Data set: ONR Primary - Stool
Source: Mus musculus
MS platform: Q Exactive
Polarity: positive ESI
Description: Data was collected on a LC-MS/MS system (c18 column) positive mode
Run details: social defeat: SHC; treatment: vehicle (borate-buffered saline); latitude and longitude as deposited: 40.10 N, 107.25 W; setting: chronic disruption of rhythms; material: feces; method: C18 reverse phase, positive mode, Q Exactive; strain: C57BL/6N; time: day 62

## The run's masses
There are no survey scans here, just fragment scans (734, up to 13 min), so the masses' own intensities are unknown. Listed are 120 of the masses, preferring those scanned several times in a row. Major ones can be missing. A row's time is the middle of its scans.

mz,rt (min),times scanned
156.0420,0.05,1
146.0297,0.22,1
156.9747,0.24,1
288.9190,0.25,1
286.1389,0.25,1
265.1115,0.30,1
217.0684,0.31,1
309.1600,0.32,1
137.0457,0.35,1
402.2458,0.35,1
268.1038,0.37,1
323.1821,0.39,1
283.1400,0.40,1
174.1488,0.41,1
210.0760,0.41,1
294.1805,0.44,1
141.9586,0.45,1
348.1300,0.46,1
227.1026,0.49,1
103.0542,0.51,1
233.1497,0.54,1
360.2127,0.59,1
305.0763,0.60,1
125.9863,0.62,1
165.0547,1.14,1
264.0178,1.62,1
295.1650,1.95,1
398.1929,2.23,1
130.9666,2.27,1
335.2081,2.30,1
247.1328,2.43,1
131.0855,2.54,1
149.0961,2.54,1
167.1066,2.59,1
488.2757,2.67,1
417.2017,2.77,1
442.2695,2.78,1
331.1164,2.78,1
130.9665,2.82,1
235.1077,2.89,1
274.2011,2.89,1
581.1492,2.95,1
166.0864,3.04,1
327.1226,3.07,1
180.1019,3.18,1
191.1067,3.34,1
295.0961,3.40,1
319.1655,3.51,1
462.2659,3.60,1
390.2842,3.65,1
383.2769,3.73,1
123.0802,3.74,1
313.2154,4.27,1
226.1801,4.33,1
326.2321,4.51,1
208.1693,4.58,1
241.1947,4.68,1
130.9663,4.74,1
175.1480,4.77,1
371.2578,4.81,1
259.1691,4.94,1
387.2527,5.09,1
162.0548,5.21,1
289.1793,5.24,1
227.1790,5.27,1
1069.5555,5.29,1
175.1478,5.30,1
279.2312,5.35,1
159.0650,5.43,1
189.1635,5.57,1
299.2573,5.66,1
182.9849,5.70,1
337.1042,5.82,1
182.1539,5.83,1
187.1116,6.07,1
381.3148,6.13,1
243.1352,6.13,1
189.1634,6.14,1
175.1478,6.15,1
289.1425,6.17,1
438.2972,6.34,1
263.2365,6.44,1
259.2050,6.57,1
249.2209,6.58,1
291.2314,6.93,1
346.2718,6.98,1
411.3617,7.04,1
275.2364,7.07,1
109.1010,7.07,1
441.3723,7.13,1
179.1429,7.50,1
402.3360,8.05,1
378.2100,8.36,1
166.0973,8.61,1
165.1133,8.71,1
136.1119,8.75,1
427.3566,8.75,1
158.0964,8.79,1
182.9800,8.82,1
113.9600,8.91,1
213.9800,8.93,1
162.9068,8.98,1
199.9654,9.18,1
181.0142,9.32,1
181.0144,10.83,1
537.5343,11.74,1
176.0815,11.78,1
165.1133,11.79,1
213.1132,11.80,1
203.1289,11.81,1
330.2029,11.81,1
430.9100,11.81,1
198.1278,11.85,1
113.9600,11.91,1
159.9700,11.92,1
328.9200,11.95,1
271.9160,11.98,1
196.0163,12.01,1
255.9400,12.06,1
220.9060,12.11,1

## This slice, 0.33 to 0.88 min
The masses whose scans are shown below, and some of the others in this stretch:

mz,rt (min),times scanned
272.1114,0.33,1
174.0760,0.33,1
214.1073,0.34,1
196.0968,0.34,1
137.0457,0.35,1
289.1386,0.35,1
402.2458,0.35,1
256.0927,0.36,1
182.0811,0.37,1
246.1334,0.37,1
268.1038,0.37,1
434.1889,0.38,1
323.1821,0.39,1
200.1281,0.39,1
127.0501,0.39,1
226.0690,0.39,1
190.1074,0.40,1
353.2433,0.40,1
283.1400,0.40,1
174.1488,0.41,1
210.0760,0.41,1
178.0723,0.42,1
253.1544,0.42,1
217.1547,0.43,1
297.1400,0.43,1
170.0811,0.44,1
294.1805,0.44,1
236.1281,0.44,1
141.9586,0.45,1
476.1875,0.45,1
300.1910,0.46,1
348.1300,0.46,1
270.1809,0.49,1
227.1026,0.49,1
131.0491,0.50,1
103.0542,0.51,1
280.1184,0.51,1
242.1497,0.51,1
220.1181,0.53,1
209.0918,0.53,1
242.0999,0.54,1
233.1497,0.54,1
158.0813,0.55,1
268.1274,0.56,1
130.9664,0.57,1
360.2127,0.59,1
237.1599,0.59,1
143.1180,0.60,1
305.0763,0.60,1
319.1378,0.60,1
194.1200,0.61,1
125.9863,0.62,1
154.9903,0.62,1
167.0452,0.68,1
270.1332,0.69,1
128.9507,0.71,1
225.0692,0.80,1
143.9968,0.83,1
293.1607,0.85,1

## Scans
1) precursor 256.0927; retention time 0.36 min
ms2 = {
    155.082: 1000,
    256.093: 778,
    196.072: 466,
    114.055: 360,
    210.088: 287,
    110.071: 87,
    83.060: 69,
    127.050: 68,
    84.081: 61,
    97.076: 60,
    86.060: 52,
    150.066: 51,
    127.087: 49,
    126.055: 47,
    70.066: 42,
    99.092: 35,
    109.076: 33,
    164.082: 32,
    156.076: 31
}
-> Likely formula C10H13N3O5 ([M+H]+, ion C10H14N3O5+).

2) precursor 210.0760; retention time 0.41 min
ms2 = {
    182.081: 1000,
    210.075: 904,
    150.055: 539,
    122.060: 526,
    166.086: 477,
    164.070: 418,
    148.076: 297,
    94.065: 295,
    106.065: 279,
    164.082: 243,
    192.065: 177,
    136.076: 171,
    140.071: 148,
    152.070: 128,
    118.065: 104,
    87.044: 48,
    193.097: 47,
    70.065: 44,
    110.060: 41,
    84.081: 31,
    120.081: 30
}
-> Likely formula C10H11NO4 ([M+H]+, ion C10H12NO4+).

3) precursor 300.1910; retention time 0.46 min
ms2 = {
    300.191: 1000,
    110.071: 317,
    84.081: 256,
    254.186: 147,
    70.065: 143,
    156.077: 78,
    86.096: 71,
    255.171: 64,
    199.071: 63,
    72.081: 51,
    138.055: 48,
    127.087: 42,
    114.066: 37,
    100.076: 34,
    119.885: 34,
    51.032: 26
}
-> Tentative composition C14H26N3O4+.

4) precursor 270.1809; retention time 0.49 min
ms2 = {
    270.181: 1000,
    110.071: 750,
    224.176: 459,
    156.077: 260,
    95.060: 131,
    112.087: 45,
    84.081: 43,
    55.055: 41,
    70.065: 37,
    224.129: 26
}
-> Likely formula C13H23N3O3 ([M+H]+, ion C13H24N3O3+). Class: Carboxylic acids and derivatives.

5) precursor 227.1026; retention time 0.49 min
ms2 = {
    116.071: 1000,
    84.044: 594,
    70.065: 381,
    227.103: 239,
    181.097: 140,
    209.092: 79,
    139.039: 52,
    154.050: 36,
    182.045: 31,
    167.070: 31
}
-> PyroGlu-Pro, C10H14N2O4, [M+H]+, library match (level 2). SMILES O=C1CCC(C(=O)N2CCCC2C(=O)O)N1

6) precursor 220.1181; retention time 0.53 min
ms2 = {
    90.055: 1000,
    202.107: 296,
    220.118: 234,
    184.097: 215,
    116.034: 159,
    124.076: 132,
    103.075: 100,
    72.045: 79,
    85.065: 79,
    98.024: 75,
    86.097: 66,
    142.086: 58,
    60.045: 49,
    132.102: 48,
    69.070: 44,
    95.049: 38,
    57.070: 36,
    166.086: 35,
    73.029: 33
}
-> pantothenic acid, C9H17NO5, [M+H]+, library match (level 2). SMILES CC(C)(CO)C(O)C(=O)NCCC(=O)O

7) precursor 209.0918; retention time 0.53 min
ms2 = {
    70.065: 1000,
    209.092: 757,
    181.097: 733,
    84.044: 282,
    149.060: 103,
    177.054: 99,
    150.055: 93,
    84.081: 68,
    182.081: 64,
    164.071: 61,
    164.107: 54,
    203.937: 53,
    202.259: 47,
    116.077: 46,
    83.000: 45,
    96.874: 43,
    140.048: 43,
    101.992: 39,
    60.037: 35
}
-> Elutes with scan 5, and together they fit one molecule, C10H14N2O4, as [M+H]+ there and [M+H-H2O]+ here. So this ion is probably C10H13N2O3+.
Ranked candidates: 1,7-diazatricyclo[7.3.0.03,7]dodecane-2,6,8-trione, O=C1C2CCC(=O)N2C(=O)C2CCCN12 as [M+H]+ 24%; Cyclo(Pro-Glu), O=C(O)CCC1NC(=O)C2CCCN2C1=O as [M+H-H2O]+ 6%; PyroGlu-Pro, O=C1CCC(C(=O)N2CCCC2C(=O)O)N1 as [M+H-H2O]+ 3%; something else 67%

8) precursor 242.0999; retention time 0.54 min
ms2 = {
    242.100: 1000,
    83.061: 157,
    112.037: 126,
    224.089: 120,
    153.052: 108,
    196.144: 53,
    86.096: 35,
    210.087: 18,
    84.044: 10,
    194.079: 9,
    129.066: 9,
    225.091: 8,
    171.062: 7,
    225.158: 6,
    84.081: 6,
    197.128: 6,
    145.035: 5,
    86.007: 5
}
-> Comes out with scan 6, and the two masses fit one molecule, C9H17NO5, as [M+H]+ there and [M+Na]+ here. Precursor loses H2O to 224.089. Likely pantothenic acid, CC(C)(CO)C(O)C(=O)NCCC(=O)O (C9H17NO5, [M+Na]+). Class: Organooxygen compounds.
Ranked candidates for C9H17NO5 [M+Na]+: pantothenic acid, CC(C)(CO)C(O)C(=O)NCCC(=O)O 88%; something else 12%

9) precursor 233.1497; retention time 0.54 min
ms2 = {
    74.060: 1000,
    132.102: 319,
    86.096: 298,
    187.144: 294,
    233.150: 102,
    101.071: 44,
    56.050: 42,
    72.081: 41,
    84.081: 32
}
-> Precursor loses CH2O2 to 187.144. Likely formula C10H20N2O4 ([M+H]+, ion C10H21N2O4+). Class: Carboxylic acids and derivatives.

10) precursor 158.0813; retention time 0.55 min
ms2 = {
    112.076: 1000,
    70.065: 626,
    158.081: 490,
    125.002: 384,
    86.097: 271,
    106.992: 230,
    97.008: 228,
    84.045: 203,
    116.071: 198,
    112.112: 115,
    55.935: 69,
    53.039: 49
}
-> Precursor loses C2H2O to 116.071, CH2O2 to 112.076. Likely N-acetylproline, CC(=O)N1CCCC1C(=O)O (C7H11NO3, [M+H]+). Class: Carboxylic acids and derivatives.
Ranked candidates for C7H11NO3 [M+H]+: N-acetylproline, CC(=O)N1CCCC1C(=O)O 76%; 2-acetamidopent-4-enoic acid, C=CCC(NC(C)=O)C(=O)O 3%; something else 21%

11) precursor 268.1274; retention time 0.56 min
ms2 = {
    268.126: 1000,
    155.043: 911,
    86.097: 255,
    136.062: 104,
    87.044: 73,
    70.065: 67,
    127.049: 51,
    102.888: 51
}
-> Likely formula C10H19N3O4 ([M+Na]+, ion C10H19N3NaO4+). Class: Carboxylic acids and derivatives. A better scan would help confirm this.
Ranked candidates for C10H19N3O4 [M+Na]+: Ile-Asn, CCC(C)C(N)C(=O)NC(CC(N)=O)C(=O)O 7%; leucylasparagine, CC(C)CC(N)C(=O)NC(CC(N)=O)C(=O)O 4%; something else 89%

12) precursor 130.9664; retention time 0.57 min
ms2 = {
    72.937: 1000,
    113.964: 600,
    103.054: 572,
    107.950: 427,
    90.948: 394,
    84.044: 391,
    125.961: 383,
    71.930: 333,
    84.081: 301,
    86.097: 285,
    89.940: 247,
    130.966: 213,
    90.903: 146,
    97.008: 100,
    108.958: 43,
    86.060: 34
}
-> Probably not a sample metabolite as such: iron adduct ion, FeC2H5NO2+.

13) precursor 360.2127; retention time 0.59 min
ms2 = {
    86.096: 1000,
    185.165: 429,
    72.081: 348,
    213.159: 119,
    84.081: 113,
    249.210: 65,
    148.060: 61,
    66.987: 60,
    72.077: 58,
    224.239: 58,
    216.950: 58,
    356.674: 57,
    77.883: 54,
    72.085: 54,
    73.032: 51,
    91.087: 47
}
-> Likely formula C16H29N3O6 ([M+H]+, ion C16H30N3O6+).
Ranked candidates for C16H29N3O6 [M+H]+: Leu-Val-Glu, CC(C)CC(N)C(=O)NC(C(=O)NC(CCC(=O)O)C(=O)O)C(C)C 18%; Ile-Val-Glu, CCC(C)C(N)C(=O)NC(C(=O)NC(CCC(=O)O)C(=O)O)C(C)C 9%; Val-Leu-Glu, CC(C)CC(NC(=O)C(N)C(C)C)C(=O)NC(CCC(=O)O)C(=O)O 4%; something else 69%

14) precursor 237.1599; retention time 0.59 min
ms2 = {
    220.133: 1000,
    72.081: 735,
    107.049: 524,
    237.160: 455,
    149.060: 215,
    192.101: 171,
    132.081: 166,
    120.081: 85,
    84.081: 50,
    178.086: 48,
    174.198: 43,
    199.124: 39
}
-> Precursor loses NH3 to 220.133, C2H7N to 192.101. [M+H]+ of C13H20N2O2; best candidate, uncertain: N-(4-aminobutyl)-3-(4-hydroxyphenyl)propanimidic acid, NCCCCNC(=O)CCc1ccc(O)cc1.
Ranked candidates for C13H20N2O2 [M+H]+: N-(4-aminobutyl)-3-(4-hydroxyphenyl)propanimidic acid, NCCCCNC(=O)CCc1ccc(O)cc1 62%; N-(4-aminobutyl)-3-(2-hydroxyphenyl)propanamide, NCCCCNC(=O)CCc1ccccc1O 4%; something else 34%

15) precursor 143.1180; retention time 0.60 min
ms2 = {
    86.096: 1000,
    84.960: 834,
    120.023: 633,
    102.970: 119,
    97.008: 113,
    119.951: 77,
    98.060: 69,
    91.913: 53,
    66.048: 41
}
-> Likely formula C7H14N2O ([M+H]+, ion C7H15N2O+). Some main peaks are unassigned, so the spectrum may be mixed.

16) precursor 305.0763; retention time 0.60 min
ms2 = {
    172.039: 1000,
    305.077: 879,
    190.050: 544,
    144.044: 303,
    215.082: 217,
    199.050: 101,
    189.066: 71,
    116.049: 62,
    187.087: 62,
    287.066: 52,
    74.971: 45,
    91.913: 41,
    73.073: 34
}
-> [M+H]+ of C14H12N2O6; a weak lead is 2-(2-oxo-1,2-dihydroquinoline-4-carboxamido)succinic acid, O=C(O)CC(NC(=O)c1cc(O)nc2ccccc12)C(=O)O or something close to it.
Ranked candidates for C14H12N2O6 [M+H]+: 2-(2-oxo-1,2-dihydroquinoline-4-carboxamido)succinic acid, O=C(O)CC(NC(=O)c1cc(O)nc2ccccc12)C(=O)O 25%; something else 75%

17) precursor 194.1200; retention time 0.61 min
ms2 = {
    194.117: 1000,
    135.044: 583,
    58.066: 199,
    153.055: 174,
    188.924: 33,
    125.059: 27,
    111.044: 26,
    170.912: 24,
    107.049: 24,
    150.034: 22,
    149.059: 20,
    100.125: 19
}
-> Likely formula C11H15NO2 ([M+H]+, ion C11H16NO2+).
Ranked candidates for C11H15NO2 [M+H]+: Butyl 4-aminobenzoate, CCCCOC(=O)c1ccc(N)cc1 29%; pentyl pyridine-4-carboxylate, CCCCCOC(=O)c1ccncc1 7%; something else 64%

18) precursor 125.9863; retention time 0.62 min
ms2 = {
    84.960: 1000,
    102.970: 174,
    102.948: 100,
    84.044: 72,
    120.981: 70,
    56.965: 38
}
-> Probably not a sample metabolite as such: calcium adduct ion, CaC3H4NO2+.

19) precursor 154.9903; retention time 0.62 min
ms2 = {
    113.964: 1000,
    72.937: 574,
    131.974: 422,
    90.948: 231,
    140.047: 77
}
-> Likely inorganic or metal-containing ion.

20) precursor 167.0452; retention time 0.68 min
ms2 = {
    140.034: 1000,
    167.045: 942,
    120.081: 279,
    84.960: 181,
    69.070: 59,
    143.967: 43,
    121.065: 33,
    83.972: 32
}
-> Likely formula C7H6N2O3 ([M+H]+, ion C7H7N2O3+). Class: Pyridines and derivatives.

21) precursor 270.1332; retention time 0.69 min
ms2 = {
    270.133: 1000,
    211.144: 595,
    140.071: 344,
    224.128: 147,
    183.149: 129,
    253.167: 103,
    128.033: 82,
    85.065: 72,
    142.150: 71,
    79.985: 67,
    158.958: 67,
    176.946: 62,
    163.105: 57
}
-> Precursor loses CH2O2 to 224.128. Tentative composition C13H20NO5+. A better scan would help confirm this.

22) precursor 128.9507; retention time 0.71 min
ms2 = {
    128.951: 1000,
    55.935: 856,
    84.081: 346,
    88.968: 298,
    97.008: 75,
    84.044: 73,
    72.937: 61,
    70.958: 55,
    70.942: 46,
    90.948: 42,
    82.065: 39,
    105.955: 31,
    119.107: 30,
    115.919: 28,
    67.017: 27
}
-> Likely inorganic or metal-containing ion.

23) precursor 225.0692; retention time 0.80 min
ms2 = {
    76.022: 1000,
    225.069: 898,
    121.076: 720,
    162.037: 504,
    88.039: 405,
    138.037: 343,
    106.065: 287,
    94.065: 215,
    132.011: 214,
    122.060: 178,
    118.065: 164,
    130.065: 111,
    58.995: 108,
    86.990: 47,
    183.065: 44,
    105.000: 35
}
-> Ion C10H13N2O2S+; neutral C10H12N2O2S, RDBE 6; structure open.

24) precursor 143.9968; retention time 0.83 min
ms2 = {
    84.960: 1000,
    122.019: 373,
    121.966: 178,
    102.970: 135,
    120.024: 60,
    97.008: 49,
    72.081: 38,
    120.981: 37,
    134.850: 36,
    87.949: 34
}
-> Likely inorganic or metal-containing ion. A better scan would help confirm this.

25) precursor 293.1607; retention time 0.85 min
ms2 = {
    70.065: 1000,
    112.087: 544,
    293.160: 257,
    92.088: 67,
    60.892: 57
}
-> Likely formula C14H20N4O3 ([M+H]+, ion C14H21N4O3+). A better scan would help confirm this.

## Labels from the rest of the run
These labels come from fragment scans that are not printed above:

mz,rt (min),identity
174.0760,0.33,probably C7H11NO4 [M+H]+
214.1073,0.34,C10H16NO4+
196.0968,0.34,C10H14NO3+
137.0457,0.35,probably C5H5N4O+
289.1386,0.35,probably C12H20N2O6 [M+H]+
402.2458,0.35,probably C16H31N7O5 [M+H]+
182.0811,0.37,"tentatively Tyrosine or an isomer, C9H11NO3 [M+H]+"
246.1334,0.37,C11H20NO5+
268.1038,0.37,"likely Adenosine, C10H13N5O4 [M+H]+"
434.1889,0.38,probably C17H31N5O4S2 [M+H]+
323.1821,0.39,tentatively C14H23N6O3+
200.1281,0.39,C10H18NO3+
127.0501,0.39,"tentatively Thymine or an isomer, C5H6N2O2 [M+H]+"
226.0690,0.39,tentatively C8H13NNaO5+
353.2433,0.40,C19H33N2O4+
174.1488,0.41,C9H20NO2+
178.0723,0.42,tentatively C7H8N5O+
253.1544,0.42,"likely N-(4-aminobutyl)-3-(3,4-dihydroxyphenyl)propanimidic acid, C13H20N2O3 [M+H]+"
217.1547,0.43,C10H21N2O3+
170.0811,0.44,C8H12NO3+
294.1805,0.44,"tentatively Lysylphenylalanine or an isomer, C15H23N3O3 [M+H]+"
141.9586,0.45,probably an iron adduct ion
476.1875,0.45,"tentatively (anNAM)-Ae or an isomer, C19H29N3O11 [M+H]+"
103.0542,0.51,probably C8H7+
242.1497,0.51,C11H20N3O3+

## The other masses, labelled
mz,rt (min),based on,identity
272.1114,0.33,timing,probably [M+H-NH3]+ of the molecule that gives 289.1386 (C12H20N2O6)
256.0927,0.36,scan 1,probably C10H13N3O5 [M+H]+
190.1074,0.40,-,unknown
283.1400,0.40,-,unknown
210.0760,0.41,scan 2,probably C10H11NO4 [M+H]+
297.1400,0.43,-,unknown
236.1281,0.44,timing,probably [M+H-NH3]+ of the molecule that gives 253.1544 (C13H20N2O3)
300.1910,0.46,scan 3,tentatively C14H26N3O4+
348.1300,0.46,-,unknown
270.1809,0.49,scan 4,probably C13H23N3O3 [M+H]+
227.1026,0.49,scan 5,"putatively PyroGlu-Pro, C10H14N2O4 [M+H]+"
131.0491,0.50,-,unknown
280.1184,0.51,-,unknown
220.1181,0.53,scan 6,"putatively pantothenic acid, C9H17NO5 [M+H]+"
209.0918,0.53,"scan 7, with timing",probably [M+H-H2O]+ of the molecule that gives 227.1026 (putatively PyroGlu-Pro)
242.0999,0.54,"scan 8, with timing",probably [M+Na]+ of the molecule that gives 220.1181 (putatively pantothenic acid)
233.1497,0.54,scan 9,probably C10H20N2O4 [M+H]+
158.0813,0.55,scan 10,"likely N-acetylproline, C7H11NO3 [M+H]+"
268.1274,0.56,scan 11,probably C10H19N3O4 [M+Na]+
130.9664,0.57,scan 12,probably an iron adduct ion
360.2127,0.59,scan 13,probably C16H29N3O6 [M+H]+
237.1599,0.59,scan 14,"tentatively N-(4-aminobutyl)-3-(4-hydroxyphenyl)propanimidic acid, C13H20N2O2 [M+H]+"
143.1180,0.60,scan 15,probably C7H14N2O [M+H]+ (the spectrum may be mixed)
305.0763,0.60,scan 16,"tentatively 2-(2-oxo-1,2-dihydroquinoline-4-carboxamido)succinic acid or an isomer, C14H12N2O6 [M+H]+"
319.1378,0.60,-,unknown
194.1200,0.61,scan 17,probably C11H15NO2 [M+H]+
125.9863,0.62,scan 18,probably a calcium adduct ion
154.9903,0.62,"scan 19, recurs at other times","probably an inorganic or metal-containing ion (perhaps background, or a peak's tail)"
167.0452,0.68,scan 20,probably C7H6N2O3 [M+H]+
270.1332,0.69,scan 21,tentatively C13H20NO5+
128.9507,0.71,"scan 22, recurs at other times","probably an inorganic or metal-containing ion (perhaps background, or a peak's tail)"
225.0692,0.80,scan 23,C10H13N2O2S+
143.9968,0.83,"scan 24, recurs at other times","probably an inorganic or metal-containing ion (perhaps background, or a peak's tail)"
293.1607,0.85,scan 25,probably C14H20N4O3 [M+H]+

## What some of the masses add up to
- At 0.35 min, 2 masses probably come from one molecule, C12H20N2O6: 289.1386 [M+H]+ and 272.1114 [M+H-NH3]+.
- At 0.42 min, 2 masses probably come from one molecule, likely N-(4-aminobutyl)-3-(3,4-dihydroxyphenyl)propanimidic acid (C13H20N2O3): 253.1544 [M+H]+ and 236.1281 [M+H-NH3]+.
- At 0.49 min, 2 masses probably come from one molecule, putatively PyroGlu-Pro (C10H14N2O4): 227.1026 [M+H]+ and 209.0918 [M+H-H2O]+.
- At 0.53 min, 2 masses probably come from one molecule, putatively pantothenic acid (C9H17NO5): 220.1181 [M+H]+ and 242.0999 [M+Na]+.